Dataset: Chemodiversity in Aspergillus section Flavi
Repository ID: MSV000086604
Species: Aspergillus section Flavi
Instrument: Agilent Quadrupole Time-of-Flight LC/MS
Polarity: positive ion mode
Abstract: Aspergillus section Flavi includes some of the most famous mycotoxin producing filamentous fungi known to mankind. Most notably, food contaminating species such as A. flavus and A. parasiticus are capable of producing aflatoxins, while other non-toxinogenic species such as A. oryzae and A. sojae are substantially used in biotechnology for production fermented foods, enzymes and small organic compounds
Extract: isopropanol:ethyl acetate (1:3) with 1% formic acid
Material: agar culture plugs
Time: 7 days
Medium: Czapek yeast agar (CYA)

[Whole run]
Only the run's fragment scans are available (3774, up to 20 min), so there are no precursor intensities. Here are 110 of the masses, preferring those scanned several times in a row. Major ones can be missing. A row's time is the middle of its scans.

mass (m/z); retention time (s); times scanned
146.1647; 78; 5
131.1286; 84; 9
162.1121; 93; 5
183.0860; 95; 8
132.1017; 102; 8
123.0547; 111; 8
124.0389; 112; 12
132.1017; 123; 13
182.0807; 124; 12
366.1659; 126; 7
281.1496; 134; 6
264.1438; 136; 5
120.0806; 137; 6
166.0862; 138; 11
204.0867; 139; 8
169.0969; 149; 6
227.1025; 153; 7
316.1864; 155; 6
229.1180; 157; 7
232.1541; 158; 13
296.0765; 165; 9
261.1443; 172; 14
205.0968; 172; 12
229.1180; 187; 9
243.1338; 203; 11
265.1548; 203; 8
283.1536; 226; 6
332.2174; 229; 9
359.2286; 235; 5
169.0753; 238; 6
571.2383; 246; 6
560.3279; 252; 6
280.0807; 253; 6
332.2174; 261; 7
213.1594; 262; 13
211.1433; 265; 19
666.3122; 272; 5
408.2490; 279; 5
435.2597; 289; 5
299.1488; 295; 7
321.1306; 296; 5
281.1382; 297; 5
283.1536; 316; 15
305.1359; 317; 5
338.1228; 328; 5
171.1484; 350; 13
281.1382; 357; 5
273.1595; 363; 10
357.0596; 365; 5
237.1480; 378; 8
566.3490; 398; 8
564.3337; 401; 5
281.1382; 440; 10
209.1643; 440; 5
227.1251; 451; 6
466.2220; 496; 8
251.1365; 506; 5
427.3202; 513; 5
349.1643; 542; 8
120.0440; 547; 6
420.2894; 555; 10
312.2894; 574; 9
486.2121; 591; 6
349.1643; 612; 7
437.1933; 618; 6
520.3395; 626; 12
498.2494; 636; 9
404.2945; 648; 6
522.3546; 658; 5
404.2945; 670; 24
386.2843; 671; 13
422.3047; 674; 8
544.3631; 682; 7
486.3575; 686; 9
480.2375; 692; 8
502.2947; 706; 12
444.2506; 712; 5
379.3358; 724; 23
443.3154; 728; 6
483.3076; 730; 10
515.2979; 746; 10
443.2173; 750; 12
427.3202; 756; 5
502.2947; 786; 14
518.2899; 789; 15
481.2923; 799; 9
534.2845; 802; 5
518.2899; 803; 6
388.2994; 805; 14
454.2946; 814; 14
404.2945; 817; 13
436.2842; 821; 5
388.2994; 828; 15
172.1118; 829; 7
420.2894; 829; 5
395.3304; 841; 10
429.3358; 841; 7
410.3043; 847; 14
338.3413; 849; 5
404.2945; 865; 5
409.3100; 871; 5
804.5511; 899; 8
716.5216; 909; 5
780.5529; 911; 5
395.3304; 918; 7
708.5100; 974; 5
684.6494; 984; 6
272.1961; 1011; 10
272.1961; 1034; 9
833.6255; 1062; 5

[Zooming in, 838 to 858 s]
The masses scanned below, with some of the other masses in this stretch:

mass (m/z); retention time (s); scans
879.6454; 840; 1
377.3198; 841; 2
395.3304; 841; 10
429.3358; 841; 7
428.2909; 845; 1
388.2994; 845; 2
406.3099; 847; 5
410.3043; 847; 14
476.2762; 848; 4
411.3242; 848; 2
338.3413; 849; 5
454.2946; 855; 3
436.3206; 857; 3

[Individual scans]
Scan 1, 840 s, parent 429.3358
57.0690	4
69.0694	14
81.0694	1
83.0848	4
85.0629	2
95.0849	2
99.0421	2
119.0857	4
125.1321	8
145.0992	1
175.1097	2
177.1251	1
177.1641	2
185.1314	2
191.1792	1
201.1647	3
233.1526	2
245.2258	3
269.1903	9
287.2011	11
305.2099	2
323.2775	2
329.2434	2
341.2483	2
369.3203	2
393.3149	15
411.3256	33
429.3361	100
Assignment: Composition C28H45O3+; not identified further. Estimated probability 1.00.
Assigned peaks: 57.0690 C4H9+; 69.0694 C5H9+; 81.0694 C6H9+; 83.0848 C6H11+; 95.0849 C7H11+; 119.0857 C9H11+; 125.1321 C9H17+; 177.1641 C13H21+; 185.1314 C14H17+; 191.1792 C14H23+; 233.1526 C15H21O2+; 245.2258 C18H29+; 269.1903 C19H25O+; 287.2011 C19H27O2+; 305.2099 C19H29O3+; 341.2483 C23H33O2+ (C5H12O lost); 393.3149 C28H41O+ (2 H2O lost); 411.3256 C28H43O2+ (H2O lost); 429.3361 C28H45O3+ precursor

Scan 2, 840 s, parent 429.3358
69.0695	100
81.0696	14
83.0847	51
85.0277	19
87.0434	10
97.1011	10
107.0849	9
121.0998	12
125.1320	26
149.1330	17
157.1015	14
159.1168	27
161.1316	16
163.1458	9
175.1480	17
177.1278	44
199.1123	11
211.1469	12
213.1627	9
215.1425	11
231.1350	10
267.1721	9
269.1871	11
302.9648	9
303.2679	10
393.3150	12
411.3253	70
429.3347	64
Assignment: Composition C28H45O3+; not identified further. Estimated probability 1.00.
Assigned peaks: 69.0695 C5H9+; 81.0696 C6H9+; 83.0847 C6H11+; 85.0277 C4H5O2+; 87.0434 C4H7O2+; 97.1011 C7H13+; 107.0849 C8H11+; 125.1320 C9H17+; 149.1330 C11H17+; 157.1015 C12H13+; 159.1168 C12H15+; 161.1316 C12H17+; 175.1480 C13H19+; 177.1278 C12H17O+; 199.1123 C14H15O+; 211.1469 C16H19+; 213.1627 C16H21+; 215.1425 C15H19O+; 303.2679 C21H35O+; 393.3150 C28H41O+ (2 H2O lost); 411.3253 C28H43O2+ (H2O lost); 429.3347 C28H45O3+ precursor

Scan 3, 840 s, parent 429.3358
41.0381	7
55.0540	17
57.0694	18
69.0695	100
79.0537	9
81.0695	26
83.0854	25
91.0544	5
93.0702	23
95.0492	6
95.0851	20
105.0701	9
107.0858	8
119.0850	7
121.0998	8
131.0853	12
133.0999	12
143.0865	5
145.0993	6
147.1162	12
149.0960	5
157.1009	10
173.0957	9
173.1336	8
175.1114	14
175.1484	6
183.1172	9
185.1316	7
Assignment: C28H44O3, [M+H]+: Ergosterol peroxide or an isomer (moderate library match). CC(C)C(C)C=CC(C)C1CCC2C1(C)CCC1C23C=CC2(CC(O)CCC12C)OO3.
Assigned peaks: 55.0540 C4H7+; 57.0694 C4H9+; 69.0695 C5H9+; 79.0537 C6H7+; 81.0695 C6H9+; 83.0854 C6H11+; 91.0544 C7H7+; 93.0702 C7H9+; 95.0851 C7H11+; 105.0701 C8H9+; 107.0858 C8H11+; 119.0850 C9H11+; 131.0853 C10H11+; 133.0999 C10H13+; 147.1162 C11H15+; 149.0960 C10H13O+; 157.1009 C12H13+; 173.0957 C12H13O+; 175.1114 C12H15O+; 175.1484 C13H19+; 185.1316 C14H17+

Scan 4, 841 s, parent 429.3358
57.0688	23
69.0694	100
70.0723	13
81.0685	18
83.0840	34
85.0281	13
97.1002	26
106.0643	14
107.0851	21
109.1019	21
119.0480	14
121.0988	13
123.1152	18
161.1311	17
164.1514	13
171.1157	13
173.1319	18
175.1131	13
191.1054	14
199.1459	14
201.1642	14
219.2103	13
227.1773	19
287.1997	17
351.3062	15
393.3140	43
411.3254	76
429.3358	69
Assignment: Composition C28H45O3+; not identified further. Estimated probability 1.00.
Assigned peaks: 57.0688 C4H9+; 69.0694 C5H9+; 85.0281 C4H5O2+; 97.1002 C7H13+; 107.0851 C8H11+; 109.1019 C8H13+; 119.0480 C8H7O+; 161.1311 C12H17+; 171.1157 C13H15+; 173.1319 C13H17+; 191.1054 C12H15O2+; 201.1642 C15H21+; 219.2103 C16H27+; 287.1997 C19H27O2+; 393.3140 C28H41O+ (2 H2O lost); 411.3254 C28H43O2+ (H2O lost); 429.3358 C28H45O3+ precursor

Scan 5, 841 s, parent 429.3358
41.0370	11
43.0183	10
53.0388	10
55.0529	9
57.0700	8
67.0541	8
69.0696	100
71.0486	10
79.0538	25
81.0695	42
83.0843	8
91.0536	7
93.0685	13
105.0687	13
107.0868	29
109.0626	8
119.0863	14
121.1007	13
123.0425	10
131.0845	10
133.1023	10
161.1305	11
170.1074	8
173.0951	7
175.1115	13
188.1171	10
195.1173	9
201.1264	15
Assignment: Composition C28H45O3+; not identified further. Estimated probability 1.00.
Assigned peaks: 43.0183 C2H3O+; 53.0388 C4H5+; 57.0700 C4H9+; 67.0541 C5H7+; 69.0696 C5H9+; 71.0486 C4H7O+; 79.0538 C6H7+; 81.0695 C6H9+; 91.0536 C7H7+; 105.0687 C8H9+; 121.1007 C9H13+; 131.0845 C10H11+; 173.0951 C12H13O+; 175.1115 C12H15O+; 195.1173 C15H15+; 201.1264 C14H17O+

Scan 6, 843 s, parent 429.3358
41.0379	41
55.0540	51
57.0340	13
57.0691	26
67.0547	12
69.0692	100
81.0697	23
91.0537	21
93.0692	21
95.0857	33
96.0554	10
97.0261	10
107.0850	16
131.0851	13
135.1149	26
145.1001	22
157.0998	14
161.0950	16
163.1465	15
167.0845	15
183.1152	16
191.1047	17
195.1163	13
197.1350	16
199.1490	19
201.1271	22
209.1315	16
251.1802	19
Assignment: Tentatively Ergosterol peroxide, CC(C)C(C)C=CC(C)C1CCC2C1(C)CCC1C23C=CC2(CC(O)CCC12C)OO3 (C28H44O3, [M+H]+). Estimated probability 0.63.
Candidates for C28H44O3 [M+H]+, with the chance of each: Ergosterol peroxide, CC(C)C(C)C=CC(C)C1CCC2C1(C)CCC1C23C=CC2(CC(O)CCC12C)OO3 (0.63); CC(C)C(C)C=CC(C)C1CCC2C3=CC(O)C45CC(O)CCC4(C)C3(CCC21C)O5 (0.10); 3beta,5alpha-dihydroxyergosta-7,22-dien-6-one, CC(C)C(C)C=CC(C)C1CCC2C3=CC(=O)C4(O)CC(O)CCC4(C)C3CCC21C (0.08); Ananstrep C, CC(C)C(C)C=CC(C)C1CCC2C3=C(CCC21C)C1(C)CCC(O)CC12OC2C3O (0.06); CC(C)C(C)C=CC(C)C1CCC2C3=C(CCC21C)C1(C)CCC(O)CC1=CC3OO (0.05); none of these (0.08)
Assigned peaks: 41.0379 C3H5+; 55.0540 C4H7+; 57.0340 C3H5O+; 57.0691 C4H9+; 67.0547 C5H7+; 69.0692 C5H9+; 81.0697 C6H9+; 91.0537 C7H7+; 93.0692 C7H9+; 95.0857 C7H11+; 107.0850 C8H11+; 131.0851 C10H11+; 145.1001 C11H13+; 161.0950 C11H13O+; 167.0845 C13H11+; 195.1163 C15H15+; 201.1271 C14H17O+; 209.1315 C16H17+

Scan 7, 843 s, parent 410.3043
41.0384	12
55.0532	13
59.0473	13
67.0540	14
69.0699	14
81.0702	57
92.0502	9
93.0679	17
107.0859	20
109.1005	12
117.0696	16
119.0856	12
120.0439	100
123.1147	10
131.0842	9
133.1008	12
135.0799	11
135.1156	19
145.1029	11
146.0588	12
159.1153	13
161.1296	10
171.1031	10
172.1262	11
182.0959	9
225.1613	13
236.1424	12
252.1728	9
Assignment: Tentative composition C27H40NO2+. Estimated probability 0.57.
Assigned peaks: 41.0384 C3H5+; 55.0532 C4H7+; 67.0540 C5H7+; 69.0699 C5H9+; 81.0702 C6H9+; 92.0502 C6H6N+; 107.0859 C8H11+; 109.1005 C8H13+; 117.0696 C9H9+; 119.0856 C9H11+; 120.0439 C7H6NO+; 133.1008 C10H13+; 135.0799 C9H11O+; 135.1156 C10H15+; 146.0588 C9H8NO+; 182.0959 C13H12N+; 236.1424 C17H18N+; 252.1728 C18H22N+

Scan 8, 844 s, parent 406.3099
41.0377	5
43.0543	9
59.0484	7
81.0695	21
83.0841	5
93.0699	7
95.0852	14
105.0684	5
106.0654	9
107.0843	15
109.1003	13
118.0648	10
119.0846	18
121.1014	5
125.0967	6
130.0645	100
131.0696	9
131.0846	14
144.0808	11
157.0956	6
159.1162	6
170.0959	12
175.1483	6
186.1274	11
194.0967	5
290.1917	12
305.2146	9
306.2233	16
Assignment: Ion C28H40NO+, likely [M+H]+ of C28H39NO; structure open. Estimated probability 0.93.
Assigned peaks: 41.0377 C3H5+; 43.0543 C3H7+; 59.0484 C3H7O+; 81.0695 C6H9+; 93.0699 C7H9+; 95.0852 C7H11+; 106.0654 C7H8N+; 109.1003 C8H13+; 118.0648 C8H8N+; 119.0846 C9H11+; 121.1014 C9H13+; 125.0967 C8H13O+; 130.0645 C9H8N+; 131.0846 C10H11+; 144.0808 C10H10N+; 159.1162 C12H15+; 170.0959 C12H12N+; 175.1483 C13H19+; 186.1274 C13H16N+; 194.0967 C14H12N+

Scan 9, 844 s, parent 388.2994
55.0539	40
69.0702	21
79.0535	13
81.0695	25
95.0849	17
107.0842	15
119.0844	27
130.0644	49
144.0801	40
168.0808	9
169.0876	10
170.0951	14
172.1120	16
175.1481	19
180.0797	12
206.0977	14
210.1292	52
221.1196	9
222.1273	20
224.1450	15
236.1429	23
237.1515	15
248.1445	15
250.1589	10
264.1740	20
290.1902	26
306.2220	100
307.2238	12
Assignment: Appears at about the same time as scan 8, and together they fit one molecule, C28H39NO, as [M+H]+ there and [M+H-H2O]+ here. The ion is then C28H38N+.
Assigned peaks: 55.0539 C4H7+; 69.0702 C5H9+; 79.0535 C6H7+; 81.0695 C6H9+; 95.0849 C7H11+; 119.0844 C9H11+; 130.0644 C9H8N+; 144.0801 C10H10N+; 168.0808 C12H10N+; 169.0876 C12H11N+•; 170.0951 C12H12N+; 172.1120 C12H14N+; 175.1481 C13H19+; 180.0797 C13H10N+; 222.1273 C16H16N+; 236.1429 C17H18N+; 237.1515 C17H19N+•; 250.1589 C18H20N+; 264.1740 C19H22N+; 290.1902 C21H24N+ (C7H14 lost); 306.2220 C22H28N+ (C6H10 lost)

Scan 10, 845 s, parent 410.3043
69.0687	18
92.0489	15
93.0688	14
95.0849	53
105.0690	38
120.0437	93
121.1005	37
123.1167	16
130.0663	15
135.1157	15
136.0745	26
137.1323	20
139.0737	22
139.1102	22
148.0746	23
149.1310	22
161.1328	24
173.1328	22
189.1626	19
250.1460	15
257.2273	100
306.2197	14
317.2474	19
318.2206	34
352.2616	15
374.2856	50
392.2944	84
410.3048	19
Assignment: Tentative composition C27H40NO2+. Estimated probability 0.59.
Assigned peaks: 92.0489 C6H6N+; 93.0688 C7H9+; 95.0849 C7H11+; 105.0690 C8H9+; 120.0437 C7H6NO+; 121.1005 C9H13+; 123.1167 C9H15+; 135.1157 C10H15+; 136.0745 C8H10NO+; 137.1323 C10H17+; 148.0746 C9H10NO+; 161.1328 C12H17+; 173.1328 C13H17+; 189.1626 C14H21+; 306.2197 C22H28N+; 317.2474 C21H33O2+ (C6H7N lost); 352.2616 C24H34NO+ (C3H6O lost); 392.2944 C27H38NO+ (H2O lost); 410.3048 C27H40NO2+ precursor

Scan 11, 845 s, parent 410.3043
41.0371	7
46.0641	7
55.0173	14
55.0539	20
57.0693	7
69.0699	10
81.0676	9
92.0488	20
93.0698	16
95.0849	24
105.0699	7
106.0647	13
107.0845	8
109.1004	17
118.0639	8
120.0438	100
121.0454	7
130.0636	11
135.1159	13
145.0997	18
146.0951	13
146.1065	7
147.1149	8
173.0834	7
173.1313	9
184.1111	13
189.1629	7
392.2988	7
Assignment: Tentative composition C27H40NO2+. Estimated probability 0.83.
Assigned peaks: 46.0641 C2H8N+; 55.0173 C3H3O+; 55.0539 C4H7+; 57.0693 C4H9+; 69.0699 C5H9+; 92.0488 C6H6N+; 93.0698 C7H9+; 95.0849 C7H11+; 105.0699 C8H9+; 106.0647 C7H8N+; 107.0845 C8H11+; 109.1004 C8H13+; 118.0639 C8H8N+; 120.0438 C7H6NO+; 135.1159 C10H15+; 173.1313 C13H17+; 184.1111 C13H14N+; 189.1629 C14H21+

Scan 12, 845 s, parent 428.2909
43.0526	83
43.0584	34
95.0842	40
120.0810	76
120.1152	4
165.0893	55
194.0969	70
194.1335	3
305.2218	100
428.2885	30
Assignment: Elutes with scan 8, and the two masses fit one molecule, C28H39NO, as [M+H]+ there and [M+Na]+ here. That would make the ion C28H39NNaO+.
Assigned peaks: 120.0810 C8H10N+; 194.0969 C14H12N+; 428.2885 C28H39NNaO+ precursor

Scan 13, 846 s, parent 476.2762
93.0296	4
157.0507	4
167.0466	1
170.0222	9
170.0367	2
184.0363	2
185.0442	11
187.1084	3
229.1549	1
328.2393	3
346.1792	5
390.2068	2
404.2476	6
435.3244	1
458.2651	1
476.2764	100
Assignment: Tentative composition C28H39NNaO4+. Another ion of the same compound would help confirm this.

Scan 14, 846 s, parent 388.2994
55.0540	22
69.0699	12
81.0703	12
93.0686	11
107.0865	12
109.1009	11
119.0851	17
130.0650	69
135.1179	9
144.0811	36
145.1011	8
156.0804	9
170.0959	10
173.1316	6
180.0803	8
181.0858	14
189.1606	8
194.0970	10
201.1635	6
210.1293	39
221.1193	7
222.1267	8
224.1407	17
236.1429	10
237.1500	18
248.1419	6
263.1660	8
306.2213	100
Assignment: Appears at about the same time as scan 8, and together they fit one molecule, C28H39NO, as [M+H]+ there and [M+H-H2O]+ here. The ion is then C28H38N+.
Assigned peaks: 55.0540 C4H7+; 69.0699 C5H9+; 81.0703 C6H9+; 109.1009 C8H13+; 119.0851 C9H11+; 130.0650 C9H8N+; 144.0811 C10H10N+; 145.1011 C11H13+; 156.0804 C11H10N+; 170.0959 C12H12N+; 173.1316 C13H17+; 180.0803 C13H10N+; 194.0970 C14H12N+; 201.1635 C15H21+; 222.1267 C16H16N+; 236.1429 C17H18N+; 237.1500 C17H19N+•; 248.1419 C18H18N+; 306.2213 C22H28N+ (C6H10 lost)

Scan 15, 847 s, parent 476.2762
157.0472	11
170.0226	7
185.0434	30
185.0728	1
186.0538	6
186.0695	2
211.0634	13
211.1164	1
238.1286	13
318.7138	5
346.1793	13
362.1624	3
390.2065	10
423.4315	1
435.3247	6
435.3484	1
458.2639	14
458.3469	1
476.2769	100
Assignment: Tentative composition C28H39NNaO4+. Another ion of the same compound would help confirm this. Estimated probability 0.71.
Assigned peaks: 157.0472 C5H10NaO4+; 185.0434 C9H8NNaO2+•; 186.0538 C11H8NO2+; 211.0634 C13H9NO2+•; 458.2639 C28H37NNaO3+ (H2O lost); 476.2769 C28H39NNaO4+ precursor

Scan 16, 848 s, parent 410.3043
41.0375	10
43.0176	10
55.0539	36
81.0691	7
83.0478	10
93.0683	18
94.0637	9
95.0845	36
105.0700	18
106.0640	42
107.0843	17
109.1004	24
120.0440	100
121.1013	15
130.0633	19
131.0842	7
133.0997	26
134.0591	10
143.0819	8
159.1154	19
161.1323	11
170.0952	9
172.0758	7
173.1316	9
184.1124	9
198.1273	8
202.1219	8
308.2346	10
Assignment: Tentative composition C27H40NO2+. Estimated probability 0.80.
Assigned peaks: 41.0375 C3H5+; 43.0176 C2H3O+; 55.0539 C4H7+; 81.0691 C6H9+; 95.0845 C7H11+; 105.0700 C8H9+; 109.1004 C8H13+; 121.1013 C9H13+; 161.1323 C12H17+; 170.0952 C12H12N+; 172.0758 C11H10NO+; 173.1316 C13H17+; 184.1124 C13H14N+; 198.1273 C14H16N+; 202.1219 C13H16NO+

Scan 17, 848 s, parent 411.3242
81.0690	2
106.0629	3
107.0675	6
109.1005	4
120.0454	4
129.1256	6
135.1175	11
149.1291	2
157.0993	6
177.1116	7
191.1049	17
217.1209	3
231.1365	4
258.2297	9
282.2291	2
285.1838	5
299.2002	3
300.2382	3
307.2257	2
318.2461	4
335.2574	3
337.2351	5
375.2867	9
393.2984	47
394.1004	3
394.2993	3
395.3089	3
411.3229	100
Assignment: Tentative composition C28H43O2+. This scan alone may not settle the call.

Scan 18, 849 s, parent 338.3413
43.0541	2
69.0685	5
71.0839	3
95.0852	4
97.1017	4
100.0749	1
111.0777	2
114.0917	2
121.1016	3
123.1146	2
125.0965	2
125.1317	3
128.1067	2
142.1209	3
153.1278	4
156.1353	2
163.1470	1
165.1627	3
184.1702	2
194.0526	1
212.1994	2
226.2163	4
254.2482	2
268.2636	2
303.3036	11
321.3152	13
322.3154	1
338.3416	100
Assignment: A weak lead: FA 22:1 amide, C22H43NO, [M+H]+. Estimated probability 0.50.
Assigned peaks: 43.0541 C3H7+; 95.0852 C7H11+; 97.1017 C7H13+; 100.0749 C5H10NO+; 114.0917 C6H12NO+; 121.1016 C9H13+; 125.0965 C8H13O+; 125.1317 C9H17+; 128.1067 C7H14NO+; 153.1278 C10H17O+; 163.1470 C12H19+; 165.1627 C12H21+; 184.1702 C11H22NO+; 212.1994 C13H26NO+; 226.2163 C14H28NO+; 254.2482 C16H32NO+ (C6H12 lost); 268.2636 C17H34NO+ (C5H10 lost); 303.3036 C22H39+ (H2O + NH3 lost); 321.3152 C22H41O+ (NH3 lost); 338.3416 C22H44NO+ precursor

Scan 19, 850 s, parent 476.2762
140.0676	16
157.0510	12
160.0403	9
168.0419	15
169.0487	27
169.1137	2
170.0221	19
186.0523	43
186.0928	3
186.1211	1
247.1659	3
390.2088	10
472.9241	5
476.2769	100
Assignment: Tentative composition C28H39NNaO4+. Another ion of the same compound would help confirm this. Estimated probability 0.63.
Assigned peaks: 140.0676 C5H11NNaO2+; 157.0510 C10H7NO+•; 168.0419 C9H7NNaO+; 169.0487 C8H9O4+; 186.0523 C9H9NNaO2+; 247.1659 C14H24NaO2+; 476.2769 C28H39NNaO4+ precursor

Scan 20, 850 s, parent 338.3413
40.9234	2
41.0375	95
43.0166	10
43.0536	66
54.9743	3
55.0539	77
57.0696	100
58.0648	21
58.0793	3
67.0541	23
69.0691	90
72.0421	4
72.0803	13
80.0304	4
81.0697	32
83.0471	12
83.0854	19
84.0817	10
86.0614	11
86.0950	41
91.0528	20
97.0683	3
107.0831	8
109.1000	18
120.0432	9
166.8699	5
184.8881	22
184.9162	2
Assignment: Ion C22H44NO+, likely [M+H]+ of C22H43NO; structure open. Estimated probability 0.89. Likely class: Fatty Acyls.
Assigned peaks: 43.0536 C3H7+; 55.0539 C4H7+; 57.0696 C4H9+; 58.0648 C3H8N+; 67.0541 C5H7+; 69.0691 C5H9+; 72.0803 C4H10N+; 81.0697 C6H9+; 83.0854 C6H11+; 109.1000 C8H13+

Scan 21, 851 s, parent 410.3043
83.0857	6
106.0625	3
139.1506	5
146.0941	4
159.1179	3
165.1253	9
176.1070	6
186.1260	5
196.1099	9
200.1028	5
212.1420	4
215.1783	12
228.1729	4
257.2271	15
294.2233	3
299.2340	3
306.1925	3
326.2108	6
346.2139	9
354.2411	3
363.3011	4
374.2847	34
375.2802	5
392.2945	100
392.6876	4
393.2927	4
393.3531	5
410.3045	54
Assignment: Ion C27H40NO2+, likely [M+H]+ of C27H39NO2; structure open. Estimated probability 0.73.
Assigned peaks: 83.0857 C6H11+; 176.1070 C11H14NO+; 212.1420 C15H18N+; 215.1783 C16H23+; 257.2271 C19H29+; 326.2108 C21H28NO2+ (C6H12 lost); 374.2847 C27H36N+ (2 H2O lost); 392.2945 C27H38NO+ (H2O lost); 410.3045 C27H40NO2+ precursor

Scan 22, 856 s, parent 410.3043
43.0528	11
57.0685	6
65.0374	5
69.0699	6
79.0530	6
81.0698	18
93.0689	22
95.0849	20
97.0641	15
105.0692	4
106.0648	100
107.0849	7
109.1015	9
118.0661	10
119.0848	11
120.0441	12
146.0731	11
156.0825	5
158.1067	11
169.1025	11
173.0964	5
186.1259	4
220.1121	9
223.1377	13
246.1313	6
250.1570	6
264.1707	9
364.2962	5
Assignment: Tentative composition C27H40NO2+. Estimated probability 0.85.
Candidates for C27H39NO2 [M+H]+, with the chance of each: N-[4-(hydroxymethyl)phenyl]icosa-5,8,11,14-tetraenamide, CCCCCC=CCC=CCC=CCC=CCCCC(=O)Nc1ccc(CO)cc1 (0.14); CC1(O)CCC2C(CCC3C2CCC2(C)C(C(=O)CNc4ccccc4)CCC32)C1 (0.06); none of these (0.80)
Assigned peaks: 69.0699 C5H9+; 81.0698 C6H9+; 93.0689 C7H9+; 95.0849 C7H11+; 97.0641 C6H9O+; 106.0648 C7H8N+; 107.0849 C8H11+; 109.1015 C8H13+; 119.0848 C9H11+; 120.0441 C7H6NO+; 146.0731 C10H10O+•; 173.0964 C12H13O+; 220.1121 C16H14N+

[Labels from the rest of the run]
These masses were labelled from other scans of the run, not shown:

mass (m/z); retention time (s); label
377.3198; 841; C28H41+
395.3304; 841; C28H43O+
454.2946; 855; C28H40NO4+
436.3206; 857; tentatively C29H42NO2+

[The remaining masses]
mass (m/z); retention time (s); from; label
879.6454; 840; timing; probably [2M+Na]+ of the molecule that gives 429.3358 (tentatively Ergosterol peroxide or an isomer)
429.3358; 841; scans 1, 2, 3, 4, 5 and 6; tentatively Ergosterol peroxide or an isomer, C28H44O3 [M+H]+
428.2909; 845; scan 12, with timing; probably [M+Na]+ of the molecule that gives 406.3099 (C28H39NO)
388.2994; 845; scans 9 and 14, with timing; probably [M+H-H2O]+ of the molecule that gives 406.3099 (C28H39NO)
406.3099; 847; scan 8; probably C28H39NO [M+H]+
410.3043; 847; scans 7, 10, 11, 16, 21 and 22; probably C27H39NO2 [M+H]+
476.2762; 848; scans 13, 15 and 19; tentatively C28H39NNaO4+
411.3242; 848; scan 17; tentatively C28H43O2+
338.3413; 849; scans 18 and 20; tentatively FA 22:1 amide, C22H43NO [M+H]+, usually a lab contaminant

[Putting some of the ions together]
- At 841 s, 2 masses probably come from one molecule, tentatively Ergosterol peroxide or an isomer (C28H44O3): 429.3358 [M+H]+ and 879.6454 [2M+Na]+.
- At 847 s, 3 masses probably come from one molecule, C28H39NO: 406.3099 [M+H]+, 428.2909 [M+Na]+ and 388.2994 [M+H-H2O]+.